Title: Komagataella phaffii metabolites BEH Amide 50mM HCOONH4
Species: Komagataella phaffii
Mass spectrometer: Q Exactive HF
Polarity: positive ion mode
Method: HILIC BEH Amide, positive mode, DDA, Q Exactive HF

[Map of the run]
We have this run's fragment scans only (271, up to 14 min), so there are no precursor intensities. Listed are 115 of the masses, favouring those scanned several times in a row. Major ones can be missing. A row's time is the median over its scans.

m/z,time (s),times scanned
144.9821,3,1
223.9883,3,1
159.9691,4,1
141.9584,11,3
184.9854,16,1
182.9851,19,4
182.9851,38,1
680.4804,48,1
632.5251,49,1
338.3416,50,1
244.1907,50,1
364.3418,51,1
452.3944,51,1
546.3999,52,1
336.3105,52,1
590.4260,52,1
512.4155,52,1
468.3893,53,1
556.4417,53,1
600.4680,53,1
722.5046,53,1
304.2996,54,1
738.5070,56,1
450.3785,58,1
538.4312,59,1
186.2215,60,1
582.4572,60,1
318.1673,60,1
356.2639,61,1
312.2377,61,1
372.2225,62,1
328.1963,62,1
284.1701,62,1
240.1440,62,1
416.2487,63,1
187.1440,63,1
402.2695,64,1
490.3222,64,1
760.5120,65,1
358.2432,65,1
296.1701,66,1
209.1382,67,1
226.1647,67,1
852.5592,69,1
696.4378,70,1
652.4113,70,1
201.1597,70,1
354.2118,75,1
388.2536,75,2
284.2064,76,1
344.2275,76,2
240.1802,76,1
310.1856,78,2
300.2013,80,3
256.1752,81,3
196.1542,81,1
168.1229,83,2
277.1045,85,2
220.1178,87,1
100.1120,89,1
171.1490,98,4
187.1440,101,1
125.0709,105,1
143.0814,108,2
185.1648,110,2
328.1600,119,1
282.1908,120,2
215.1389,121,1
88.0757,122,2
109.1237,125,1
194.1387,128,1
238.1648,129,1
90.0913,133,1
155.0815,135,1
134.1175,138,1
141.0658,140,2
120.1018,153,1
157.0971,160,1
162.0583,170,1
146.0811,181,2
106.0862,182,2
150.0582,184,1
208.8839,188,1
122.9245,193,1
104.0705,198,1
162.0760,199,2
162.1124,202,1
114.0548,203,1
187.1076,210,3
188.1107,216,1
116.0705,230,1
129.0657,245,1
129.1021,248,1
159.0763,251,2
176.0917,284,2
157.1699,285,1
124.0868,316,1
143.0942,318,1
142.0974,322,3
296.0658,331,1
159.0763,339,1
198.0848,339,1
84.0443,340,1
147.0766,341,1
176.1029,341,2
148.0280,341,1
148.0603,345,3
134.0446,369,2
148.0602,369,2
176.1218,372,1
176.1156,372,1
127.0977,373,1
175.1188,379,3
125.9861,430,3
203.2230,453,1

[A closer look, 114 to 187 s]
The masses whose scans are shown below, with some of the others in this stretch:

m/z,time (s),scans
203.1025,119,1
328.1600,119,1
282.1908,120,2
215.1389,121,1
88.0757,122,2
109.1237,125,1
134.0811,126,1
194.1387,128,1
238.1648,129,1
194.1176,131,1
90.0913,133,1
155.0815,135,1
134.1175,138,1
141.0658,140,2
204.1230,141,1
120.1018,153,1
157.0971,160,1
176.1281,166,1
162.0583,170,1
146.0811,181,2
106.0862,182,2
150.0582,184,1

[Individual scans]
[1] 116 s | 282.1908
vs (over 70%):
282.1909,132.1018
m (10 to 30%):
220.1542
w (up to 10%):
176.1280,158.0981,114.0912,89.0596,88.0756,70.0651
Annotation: Likely formula C12H27NO6 ([M+H]+, ion C12H28NO6+).
Structure candidates for C12H27NO6 [M+H]+, most likely first:
OCCOCCOCCOCCN(CCO)CCO: 0.43
OCCOCCNCCOCCOCCOCCO: 0.10
OCCNCCOCCOCCOCCOCCO: 0.04
2-[2-[bis[2-(2-hydroxyethoxy)ethyl]amino]ethoxy]ethanol, OCCOCCN(CCOCCO)CCOCCO: 0.03
none of these: 0.40
Assigned peaks:
282.1909 C12H28NO6+ precursor
220.1542 C10H22NO4+ (loss of C2H6O2)
132.1018 C6H14NO2+
114.0912 C6H12NO+
70.0651 C4H8N+

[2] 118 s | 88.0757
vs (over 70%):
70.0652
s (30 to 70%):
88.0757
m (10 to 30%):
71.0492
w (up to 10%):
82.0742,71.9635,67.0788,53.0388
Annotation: Likely formula C4H9NO ([M+H]+, ion C4H10NO+). A better scan would help confirm this.
Structure candidates for C4H9NO [M+H]+, most likely first:
3-iminobutan-2-ol, CC(=N)C(C)O: 0.12
4-iminobutan-2-ol, CC(O)CC=N: 0.07
4-iminobutan-1-ol, N=CCCCO: 0.05
none of these: 0.76
Assigned peaks:
88.0757 C4H10NO+ precursor
71.0492 C4H7O+ (loss of NH3)
70.0652 C4H8N+ (loss of H2O)
53.0388 C4H5+ (loss of H2O + NH3)

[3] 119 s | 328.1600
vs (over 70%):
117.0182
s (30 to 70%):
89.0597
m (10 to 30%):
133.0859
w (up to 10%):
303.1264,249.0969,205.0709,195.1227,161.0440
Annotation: [M+NH4]+ of C12H22O9; best candidate, uncertain: O=C(O)C(=O)OCCOCCOCCOCCOCCO.
Structure candidates for C12H22O9 [M+NH4]+, most likely first:
O=C(O)C(=O)OCCOCCOCCOCCOCCO: 0.65
none of these: 0.35
Assigned peaks:
133.0859 C6H13O3+
117.0182 C4H5O4+
89.0597 C4H9O2+

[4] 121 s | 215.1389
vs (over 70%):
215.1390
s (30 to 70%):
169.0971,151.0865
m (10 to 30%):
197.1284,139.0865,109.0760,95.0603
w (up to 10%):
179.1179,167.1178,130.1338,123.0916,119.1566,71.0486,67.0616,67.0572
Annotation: Likely formula C10H18N2O3 ([M+H]+, ion C10H19N2O3+).
Assigned peaks:
215.1390 C10H19N2O3+ precursor
197.1284 C10H17N2O2+ (loss of H2O)
179.1179 C10H15N2O+ (loss of 2 H2O)
169.0971 C8H13N2O2+ (loss of C2H6O)
167.1178 C9H15N2O+ (loss of CH4O2)
151.0865 C8H11N2O+
139.0865 C7H11N2O+ (loss of C3H8O2)
123.0916 C7H11N2+ (loss of C3H8O3)
109.0760 C6H9N2+
95.0603 C5H7N2+

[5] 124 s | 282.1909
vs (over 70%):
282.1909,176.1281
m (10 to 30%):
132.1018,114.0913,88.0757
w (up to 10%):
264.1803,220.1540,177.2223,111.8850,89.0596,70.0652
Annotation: Composition C12H28NO6+; not identified further.
Assigned peaks:
282.1909 C12H28NO6+ precursor
264.1803 C12H26NO5+ (loss of H2O)
176.1281 C8H18NO3+
132.1018 C6H14NO2+
114.0913 C6H12NO+
88.0757 C4H10NO+
70.0652 C4H8N+

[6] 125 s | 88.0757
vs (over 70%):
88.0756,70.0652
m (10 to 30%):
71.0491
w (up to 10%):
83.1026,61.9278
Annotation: Likely formula C4H9NO ([M+H]+, ion C4H10NO+).
Structure candidates for C4H9NO [M+H]+, most likely first:
3-iminobutan-2-ol, CC(=N)C(C)O: 0.06
4-iminobutan-2-ol, CC(O)CC=N: 0.06
4-iminobutan-1-ol, N=CCCCO: 0.05
none of these: 0.83
Assigned peaks:
88.0756 C4H10NO+ precursor
71.0491 C4H7O+ (loss of NH3)
70.0652 C4H8N+ (loss of H2O)

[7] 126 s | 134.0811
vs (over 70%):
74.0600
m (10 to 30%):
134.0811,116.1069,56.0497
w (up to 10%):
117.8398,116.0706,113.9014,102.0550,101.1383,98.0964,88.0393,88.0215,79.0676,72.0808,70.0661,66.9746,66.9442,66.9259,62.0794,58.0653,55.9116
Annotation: Likely formula C5H11NO3 ([M+H]+, ion C5H12NO3+). Class: Carboxylic acids and derivatives.
Structure candidates for C5H11NO3 [M+H]+, most likely first:
methyl (2S,3S)-2-amino-3-hydroxybutanoate, COC(=O)C(N)C(C)O: 0.13
methyl (2S)-2-amino-4-hydroxybutanoate, COC(=O)C(N)CCO (in silico): 0.03
none of these: 0.84
Assigned peaks:
134.0811 C5H12NO3+ precursor
116.0706 C5H10NO2+ (loss of H2O)
88.0393 C3H6NO2+ (loss of C2H6O)
74.0600 C3H8NO+ (loss of C2H4O2)
72.0808 C4H10N+ (loss of CH2O3)
58.0653 C3H8N+ (loss of C2H4O3)
56.0497 C3H6N+ (loss of C2H6O3)

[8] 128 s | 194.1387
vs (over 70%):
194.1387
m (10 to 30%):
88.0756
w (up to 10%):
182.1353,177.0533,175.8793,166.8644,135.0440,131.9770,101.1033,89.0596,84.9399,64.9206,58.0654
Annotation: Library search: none. Formula: undetermined. Low-mass fragments fit 89.0596 C4H9O2+, 88.0756 C4H10NO+, 58.0654 C3H8N+. Possible markers: 89.0596 (polyethylene glycol unit).

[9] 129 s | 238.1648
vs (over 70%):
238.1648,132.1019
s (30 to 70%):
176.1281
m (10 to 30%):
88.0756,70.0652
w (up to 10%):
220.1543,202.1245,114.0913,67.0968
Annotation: Composition C10H24NO5+; not identified further.
Assigned peaks:
238.1648 C10H24NO5+ precursor
176.1281 C8H18NO3+ (loss of C2H6O2)
132.1019 C6H14NO2+
114.0913 C6H12NO+
88.0756 C4H10NO+
70.0652 C4H8N+

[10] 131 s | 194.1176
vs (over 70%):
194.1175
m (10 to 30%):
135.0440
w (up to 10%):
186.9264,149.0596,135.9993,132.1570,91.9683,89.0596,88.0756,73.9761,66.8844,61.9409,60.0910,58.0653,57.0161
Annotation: Likely formula C11H15NO2 ([M+H]+, ion C11H16NO2+).
Assigned peaks:
194.1175 C11H16NO2+ precursor
149.0596 C9H9O2+ (loss of C2H7N)
135.0440 C8H7O2+ (loss of C3H9N)
88.0756 C4H10NO+
58.0653 C3H8N+

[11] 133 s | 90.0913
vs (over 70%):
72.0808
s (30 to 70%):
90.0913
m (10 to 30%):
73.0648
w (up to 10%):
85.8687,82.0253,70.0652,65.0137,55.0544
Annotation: Likely formula C4H11NO ([M+H]+, ion C4H12NO+). Class: Organonitrogen compounds.
Structure candidates for C4H11NO [M+H]+, most likely first:
Dimethylethanolamine, CN(C)CCO: 0.40
4-Amino-1-butanol, NCCCCO: 0.09
3-aminobutan-2-ol, CC(N)C(C)O: 0.04
none of these: 0.47
Assigned peaks:
90.0913 C4H12NO+ precursor
73.0648 C4H9O+ (loss of NH3)
72.0808 C4H10N+ (loss of H2O)
55.0544 C4H7+ (loss of H2O + NH3)

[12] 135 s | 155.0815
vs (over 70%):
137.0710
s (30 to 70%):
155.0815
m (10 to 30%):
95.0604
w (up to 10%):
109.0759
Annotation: Likely formula C7H10N2O2 ([M+H]+, ion C7H11N2O2+).
Assigned peaks:
155.0815 C7H11N2O2+ precursor
137.0710 C7H9N2O+ (loss of H2O)
95.0604 C5H7N2+ (loss of C2H4O2)

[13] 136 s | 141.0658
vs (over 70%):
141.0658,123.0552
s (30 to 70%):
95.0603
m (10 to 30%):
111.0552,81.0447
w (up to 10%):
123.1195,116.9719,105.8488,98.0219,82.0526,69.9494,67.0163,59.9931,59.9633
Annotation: Likely formula C6H8N2O2 ([M+H]+, ion C6H9N2O2+).
Structure candidates for C6H8N2O2 [M+H]+, most likely first:
2-hydroxy-3-(1H-imidazol-5-yl)propanal, O=CC(O)Cc1cnc[nH]1: 0.32
imidazole propionate, O=C(O)CCc1c[nH]cn1: 0.03
none of these: 0.65
Assigned peaks:
141.0658 C6H9N2O2+ precursor
123.0552 C6H7N2O+ (loss of H2O)
111.0552 C5H7N2O+ (loss of CH2O)
95.0603 C5H7N2+ (loss of CH2O2)
81.0447 C4H5N2+ (loss of C2H4O2)

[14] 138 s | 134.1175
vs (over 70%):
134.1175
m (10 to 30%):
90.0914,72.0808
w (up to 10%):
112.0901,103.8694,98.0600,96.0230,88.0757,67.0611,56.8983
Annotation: Composition C6H16NO2+; not identified further.
Structure candidates, most likely first:
bis(2-hydroxyethyl)-dimethylazanium, C[N+](C)(CCO)CCO as [M]+: 0.46
Ethyl diethanolamine, CCN(CCO)CCO as [M+H]+: 0.03
none of these: 0.51
Assigned peaks:
134.1175 C6H16NO2+ precursor
90.0914 C4H12NO+ (loss of C2H4O)
88.0757 C4H10NO+ (loss of C2H6O)
72.0808 C4H10N+ (loss of C2H6O2)

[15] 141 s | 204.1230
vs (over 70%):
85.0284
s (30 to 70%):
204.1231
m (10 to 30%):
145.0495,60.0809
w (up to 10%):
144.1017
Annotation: Composition C9H18NO4+; not identified further.
Assigned peaks:
204.1231 C9H18NO4+ precursor
145.0495 C6H9O4+ (loss of C3H9N)
144.1017 C7H14NO2+ (loss of C2H4O2)
85.0284 C4H5O2+
60.0809 C3H10N+

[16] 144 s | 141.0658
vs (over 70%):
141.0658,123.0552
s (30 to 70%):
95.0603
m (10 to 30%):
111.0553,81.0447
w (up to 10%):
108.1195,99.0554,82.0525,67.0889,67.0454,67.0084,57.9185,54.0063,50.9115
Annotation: Likely formula C6H8N2O2 ([M+H]+, ion C6H9N2O2+).
Structure candidates for C6H8N2O2 [M+H]+, most likely first:
2-hydroxy-3-(1H-imidazol-5-yl)propanal, O=CC(O)Cc1cnc[nH]1: 0.32
imidazole propionate, O=C(O)CCc1c[nH]cn1: 0.03
none of these: 0.65
Assigned peaks:
141.0658 C6H9N2O2+ precursor
123.0552 C6H7N2O+ (loss of H2O)
111.0553 C5H7N2O+ (loss of CH2O)
95.0603 C5H7N2+ (loss of CH2O2)
81.0447 C4H5N2+ (loss of C2H4O2)

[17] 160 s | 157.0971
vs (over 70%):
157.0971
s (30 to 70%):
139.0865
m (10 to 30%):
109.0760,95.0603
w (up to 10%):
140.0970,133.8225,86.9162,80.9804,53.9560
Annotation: Likely formula C7H12N2O2 ([M+H]+, ion C7H13N2O2+).
Structure candidates for C7H12N2O2 [M+H]+, most likely first:
Cn1cncc1CC(O)CO (in silico): 0.12
Cc1[nH]cnc1CC(O)CO (in silico): 0.03
Cn1cnc(CC(O)CO)c1 (in silico): 0.03
none of these: 0.82
Assigned peaks:
157.0971 C7H13N2O2+ precursor
139.0865 C7H11N2O+ (loss of H2O)
109.0760 C6H9N2+ (loss of CH4O2)
95.0603 C5H7N2+ (loss of C2H6O2)

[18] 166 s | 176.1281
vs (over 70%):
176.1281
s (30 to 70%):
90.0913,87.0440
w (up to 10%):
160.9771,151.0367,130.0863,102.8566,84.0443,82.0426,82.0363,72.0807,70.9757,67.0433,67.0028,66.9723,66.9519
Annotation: Likely formula C8H17NO3 ([M+H]+, ion C8H18NO3+).
Assigned peaks:
176.1281 C8H18NO3+ precursor
90.0913 C4H12NO+ (loss of C4H6O2)
87.0440 C4H7O2+ (loss of C4H11NO)
72.0807 C4H10N+

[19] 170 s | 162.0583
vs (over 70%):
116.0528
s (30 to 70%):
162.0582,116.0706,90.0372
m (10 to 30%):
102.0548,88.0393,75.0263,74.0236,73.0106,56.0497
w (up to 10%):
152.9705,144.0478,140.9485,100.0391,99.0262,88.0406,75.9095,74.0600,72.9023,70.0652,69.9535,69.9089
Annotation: Composition C6H12NO2S+; not identified further.
Structure candidates for C6H11NO2S [M+H]+, most likely first:
2-methyl-1,3-thiazinane-4-carboxylic acid, CC1NC(C(=O)O)CCS1: 0.07
2-(ethenylamino)-4-sulfanylbutanoic acid, C=CNC(CCS)C(=O)O: 0.06
O=C1SCCC1NCCO (in silico): 0.05
none of these: 0.82
Assigned peaks:
162.0582 C6H12NO2S+ precursor
116.0706 C5H10NO2+ (loss of CH2S)
116.0528 C5H10NS+ (loss of CH2O2)
102.0548 C4H8NO2+ (loss of C2H4S)
90.0372 C3H8NS+ (loss of C3H4O2)
88.0393 C3H6NO2+ (loss of C3H6S)
75.0263 C3H7S+ (loss of C3H5NO2)
74.0600 C3H8NO+ (loss of C3H4OS)
74.0236 C2H4NO2+ (loss of C4H8S)
73.0106 C3H5S+ (loss of C3H7NO2)
70.0652 C4H8N+ (loss of C2H4O2S)
56.0497 C3H6N+

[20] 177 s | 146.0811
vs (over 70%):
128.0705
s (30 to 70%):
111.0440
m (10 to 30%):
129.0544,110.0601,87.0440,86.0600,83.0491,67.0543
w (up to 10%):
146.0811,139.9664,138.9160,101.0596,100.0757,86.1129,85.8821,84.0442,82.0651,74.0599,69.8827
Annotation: Likely formula C6H11NO3 ([M+H]+, ion C6H12NO3+).
Assigned peaks:
146.0811 C6H12NO3+ precursor
129.0544 C6H9O3+ (loss of NH3)
128.0705 C6H10NO2+ (loss of H2O)
111.0440 C6H7O2+ (loss of H2O + NH3)
110.0601 C6H8NO+ (loss of 2 H2O)
101.0596 C5H9O2+ (loss of CH3NO)
100.0757 C5H10NO+ (loss of CH2O2)
87.0440 C4H7O2+ (loss of C2H5NO)
86.0600 C4H8NO+ (loss of C2H4O2)
84.0442 C4H6NO+ (loss of C2H6O2)
83.0491 C5H7O+ (loss of CH5NO2)
82.0651 C5H8N+ (loss of CH2O2 + H2O)
74.0599 C3H8NO+ (loss of C3H4O2)
67.0543 C5H7+ (loss of CH5NO3)

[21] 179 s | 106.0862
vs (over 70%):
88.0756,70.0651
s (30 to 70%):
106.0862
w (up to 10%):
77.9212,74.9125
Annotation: [M+H]+ of C4H11NO2, probably Diethanolamine, OCCNCCO.
Structure candidates for C4H11NO2 [M+H]+, most likely first:
Diethanolamine, OCCNCCO: 0.85
none of these: 0.15
Assigned peaks:
106.0862 C4H12NO2+ precursor
88.0756 C4H10NO+ (loss of H2O)
70.0651 C4H8N+ (loss of 2 H2O)

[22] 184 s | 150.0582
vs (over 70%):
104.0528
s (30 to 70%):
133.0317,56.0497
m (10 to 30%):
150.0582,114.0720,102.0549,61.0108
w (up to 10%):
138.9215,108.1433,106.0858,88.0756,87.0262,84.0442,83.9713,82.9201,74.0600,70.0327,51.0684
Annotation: [M+H]+, C5H11NO2S, CSCCC(N)C(=O)O, Methionine [level 2].
Assigned peaks:
150.0582 C5H12NO2S+ precursor
133.0317 C5H9O2S+ (loss of NH3)
104.0528 C4H10NS+ (loss of CH2O2)
102.0549 C4H8NO2+ (loss of CH4S)
87.0262 C4H7S+ (loss of CH5NO2)
84.0442 C4H6NO+
74.0600 C3H8NO+ (loss of C2H4OS)
61.0108 C2H5S+ (loss of C3H7NO2)
56.0497 C3H6N+ (loss of C2H6O2S)

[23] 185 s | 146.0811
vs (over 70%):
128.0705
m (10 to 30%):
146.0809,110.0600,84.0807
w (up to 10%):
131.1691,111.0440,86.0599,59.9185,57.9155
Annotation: Likely formula C6H11NO3 ([M+H]+, ion C6H12NO3+).
Assigned peaks:
146.0809 C6H12NO3+ precursor
128.0705 C6H10NO2+ (loss of H2O)
111.0440 C6H7O2+ (loss of H2O + NH3)
110.0600 C6H8NO+ (loss of 2 H2O)
86.0599 C4H8NO+ (loss of C2H4O2)
84.0807 C5H10N+ (loss of CH2O3)

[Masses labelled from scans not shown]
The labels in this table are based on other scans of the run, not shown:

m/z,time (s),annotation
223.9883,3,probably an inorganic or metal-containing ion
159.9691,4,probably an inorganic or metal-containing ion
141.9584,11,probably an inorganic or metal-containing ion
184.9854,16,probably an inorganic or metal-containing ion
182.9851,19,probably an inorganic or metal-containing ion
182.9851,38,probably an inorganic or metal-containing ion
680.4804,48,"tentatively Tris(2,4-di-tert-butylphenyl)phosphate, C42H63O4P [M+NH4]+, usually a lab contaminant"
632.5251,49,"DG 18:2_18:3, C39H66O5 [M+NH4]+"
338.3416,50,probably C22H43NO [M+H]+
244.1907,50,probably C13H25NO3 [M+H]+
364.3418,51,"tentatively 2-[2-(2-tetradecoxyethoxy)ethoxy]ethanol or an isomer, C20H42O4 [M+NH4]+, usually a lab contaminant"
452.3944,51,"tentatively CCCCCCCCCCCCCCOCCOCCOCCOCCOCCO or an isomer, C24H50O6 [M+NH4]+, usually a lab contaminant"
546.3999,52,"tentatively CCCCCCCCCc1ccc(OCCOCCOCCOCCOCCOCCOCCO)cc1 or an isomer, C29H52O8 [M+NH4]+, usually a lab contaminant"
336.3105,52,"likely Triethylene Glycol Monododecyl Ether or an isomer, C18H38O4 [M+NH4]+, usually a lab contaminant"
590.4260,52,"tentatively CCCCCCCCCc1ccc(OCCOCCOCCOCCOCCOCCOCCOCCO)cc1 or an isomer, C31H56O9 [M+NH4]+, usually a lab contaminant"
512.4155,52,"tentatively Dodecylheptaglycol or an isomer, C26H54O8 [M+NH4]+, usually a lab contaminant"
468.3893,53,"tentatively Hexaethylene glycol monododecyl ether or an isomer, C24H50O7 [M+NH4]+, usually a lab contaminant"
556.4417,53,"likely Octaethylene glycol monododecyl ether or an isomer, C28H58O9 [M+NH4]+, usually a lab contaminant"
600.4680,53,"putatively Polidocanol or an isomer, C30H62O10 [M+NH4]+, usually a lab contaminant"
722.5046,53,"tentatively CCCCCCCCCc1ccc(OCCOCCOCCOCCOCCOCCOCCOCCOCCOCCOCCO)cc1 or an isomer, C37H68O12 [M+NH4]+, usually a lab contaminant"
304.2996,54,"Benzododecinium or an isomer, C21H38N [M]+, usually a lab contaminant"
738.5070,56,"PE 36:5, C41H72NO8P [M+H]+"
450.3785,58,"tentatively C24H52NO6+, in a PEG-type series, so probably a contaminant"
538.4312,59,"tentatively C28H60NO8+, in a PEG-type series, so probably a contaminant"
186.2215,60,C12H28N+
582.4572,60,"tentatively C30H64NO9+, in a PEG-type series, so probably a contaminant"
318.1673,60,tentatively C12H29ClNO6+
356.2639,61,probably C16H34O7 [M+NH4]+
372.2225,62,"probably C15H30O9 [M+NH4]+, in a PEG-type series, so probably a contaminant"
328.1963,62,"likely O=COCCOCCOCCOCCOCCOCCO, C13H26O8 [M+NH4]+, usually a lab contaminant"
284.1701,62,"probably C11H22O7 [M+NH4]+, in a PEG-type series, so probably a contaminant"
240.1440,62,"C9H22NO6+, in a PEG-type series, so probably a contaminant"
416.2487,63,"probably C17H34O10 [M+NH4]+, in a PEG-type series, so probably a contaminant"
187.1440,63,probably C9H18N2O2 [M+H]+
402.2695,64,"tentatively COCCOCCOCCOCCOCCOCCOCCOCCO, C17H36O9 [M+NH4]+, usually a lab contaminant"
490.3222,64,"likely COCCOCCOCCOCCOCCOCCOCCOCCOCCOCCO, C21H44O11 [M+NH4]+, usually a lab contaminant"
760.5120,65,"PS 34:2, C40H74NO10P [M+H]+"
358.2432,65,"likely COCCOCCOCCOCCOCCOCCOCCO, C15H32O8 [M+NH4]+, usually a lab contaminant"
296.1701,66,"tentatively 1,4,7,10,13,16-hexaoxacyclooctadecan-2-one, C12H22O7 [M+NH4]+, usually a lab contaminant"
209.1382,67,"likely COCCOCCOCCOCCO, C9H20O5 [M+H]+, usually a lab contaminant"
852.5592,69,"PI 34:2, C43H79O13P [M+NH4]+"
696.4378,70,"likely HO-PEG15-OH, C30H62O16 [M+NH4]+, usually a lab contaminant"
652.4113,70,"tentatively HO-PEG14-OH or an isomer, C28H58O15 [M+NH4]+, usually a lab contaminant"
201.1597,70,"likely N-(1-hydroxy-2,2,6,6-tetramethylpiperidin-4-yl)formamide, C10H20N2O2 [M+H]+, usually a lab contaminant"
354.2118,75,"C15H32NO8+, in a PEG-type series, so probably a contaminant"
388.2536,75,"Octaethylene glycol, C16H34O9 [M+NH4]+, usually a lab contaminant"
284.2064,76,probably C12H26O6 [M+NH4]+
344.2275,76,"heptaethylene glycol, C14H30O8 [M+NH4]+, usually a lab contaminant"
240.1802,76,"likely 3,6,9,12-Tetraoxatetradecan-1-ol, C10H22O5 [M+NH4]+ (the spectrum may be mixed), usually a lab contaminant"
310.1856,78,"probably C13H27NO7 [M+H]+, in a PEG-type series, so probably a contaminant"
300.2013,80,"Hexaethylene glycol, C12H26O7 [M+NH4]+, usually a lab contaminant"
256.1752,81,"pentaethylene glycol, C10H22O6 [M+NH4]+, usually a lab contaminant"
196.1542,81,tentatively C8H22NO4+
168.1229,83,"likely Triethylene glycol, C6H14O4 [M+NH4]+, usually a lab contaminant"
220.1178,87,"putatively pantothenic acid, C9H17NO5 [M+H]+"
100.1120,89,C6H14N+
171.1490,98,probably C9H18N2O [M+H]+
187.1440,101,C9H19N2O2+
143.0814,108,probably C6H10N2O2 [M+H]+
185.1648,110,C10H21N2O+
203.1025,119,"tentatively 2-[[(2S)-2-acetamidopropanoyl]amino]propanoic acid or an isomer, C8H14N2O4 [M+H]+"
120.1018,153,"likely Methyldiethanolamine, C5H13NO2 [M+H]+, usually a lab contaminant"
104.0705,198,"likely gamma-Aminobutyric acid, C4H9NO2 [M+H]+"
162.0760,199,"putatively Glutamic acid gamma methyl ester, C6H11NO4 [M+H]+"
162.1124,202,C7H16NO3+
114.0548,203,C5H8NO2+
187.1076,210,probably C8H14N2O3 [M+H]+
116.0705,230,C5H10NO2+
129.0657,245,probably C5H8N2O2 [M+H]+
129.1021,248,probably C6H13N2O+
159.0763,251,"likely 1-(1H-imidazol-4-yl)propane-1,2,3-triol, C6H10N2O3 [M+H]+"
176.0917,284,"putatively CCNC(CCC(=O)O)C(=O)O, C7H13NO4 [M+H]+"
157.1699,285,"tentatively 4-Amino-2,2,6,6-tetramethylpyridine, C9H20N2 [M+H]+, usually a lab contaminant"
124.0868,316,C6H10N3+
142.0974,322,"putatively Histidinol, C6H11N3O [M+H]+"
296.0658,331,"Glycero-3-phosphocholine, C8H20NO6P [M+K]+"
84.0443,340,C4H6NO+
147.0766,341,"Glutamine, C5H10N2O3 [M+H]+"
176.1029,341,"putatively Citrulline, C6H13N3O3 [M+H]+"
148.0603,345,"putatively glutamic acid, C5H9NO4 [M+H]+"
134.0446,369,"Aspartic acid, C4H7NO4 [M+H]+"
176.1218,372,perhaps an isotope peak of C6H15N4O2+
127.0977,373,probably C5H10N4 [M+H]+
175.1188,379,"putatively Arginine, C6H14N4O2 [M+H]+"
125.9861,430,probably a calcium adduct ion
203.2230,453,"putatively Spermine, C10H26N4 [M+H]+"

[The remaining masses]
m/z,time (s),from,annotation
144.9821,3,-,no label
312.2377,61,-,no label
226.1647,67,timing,"probably [M+NH4]+ of the molecule that gives 209.1382 (likely COCCOCCOCCOCCO), usually a lab contaminant"
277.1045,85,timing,"probably [M+K]+ of the molecule that gives 256.1752 (pentaethylene glycol), usually a lab contaminant"
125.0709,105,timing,probably [M+H-H2O]+ of the molecule that gives 143.0814 (C6H10N2O2)
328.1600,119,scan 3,"tentatively O=C(O)C(=O)OCCOCCOCCOCCOCCO, C12H22O9 [M+NH4]+, usually a lab contaminant"
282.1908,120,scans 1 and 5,"probably C12H27NO6 [M+H]+, in a PEG-type series, so probably a contaminant"
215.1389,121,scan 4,probably C10H18N2O3 [M+H]+
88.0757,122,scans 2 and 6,probably C4H9NO [M+H]+
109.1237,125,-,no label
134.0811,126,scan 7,probably C5H11NO3 [M+H]+
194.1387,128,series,"likely an ethoxylated polymer, in a series with steps of C2H4O"
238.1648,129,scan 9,"C10H24NO5+, in a PEG-type series, so probably a contaminant"
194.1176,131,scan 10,probably C11H15NO2 [M+H]+
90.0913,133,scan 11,probably C4H11NO [M+H]+
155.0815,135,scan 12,probably C7H10N2O2 [M+H]+
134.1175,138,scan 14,C6H16NO2+
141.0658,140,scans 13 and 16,probably C6H8N2O2 [M+H]+
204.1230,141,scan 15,C9H18NO4+
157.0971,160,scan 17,probably C7H12N2O2 [M+H]+
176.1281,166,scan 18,probably C8H17NO3 [M+H]+
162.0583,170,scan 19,C6H12NO2S+
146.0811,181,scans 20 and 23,probably C6H11NO3 [M+H]+
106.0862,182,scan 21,"likely Diethanolamine, C4H11NO2 [M+H]+, usually a lab contaminant"
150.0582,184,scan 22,"putatively Methionine, C5H11NO2S [M+H]+"
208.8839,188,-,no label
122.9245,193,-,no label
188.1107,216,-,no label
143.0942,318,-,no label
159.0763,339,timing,probably [M+H-NH3]+ of the molecule that gives 176.1029 (putatively Citrulline)
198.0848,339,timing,probably [M+Na]+ of the molecule that gives 176.1029 (putatively Citrulline)
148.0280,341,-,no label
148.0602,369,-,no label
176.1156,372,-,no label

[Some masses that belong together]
- At 67 s, 2 masses probably come from one molecule, likely COCCOCCOCCOCCO (C9H20O5), usually a lab contaminant: 209.1382 [M+H]+ and 226.1647 [M+NH4]+.
- At 81 s, 2 masses probably come from one molecule, pentaethylene glycol (C10H22O6), usually a lab contaminant: 256.1752 [M+NH4]+ and 277.1045 [M+K]+.
- At 108 s, 2 masses probably come from one molecule, C6H10N2O2: 143.0814 [M+H]+ and 125.0709 [M+H-H2O]+.
- At 341 s, 3 masses probably come from one molecule, putatively Citrulline (C6H13N3O3): 176.1029 [M+H]+, 198.0848 [M+Na]+ and 159.0763 [M+H-NH3]+.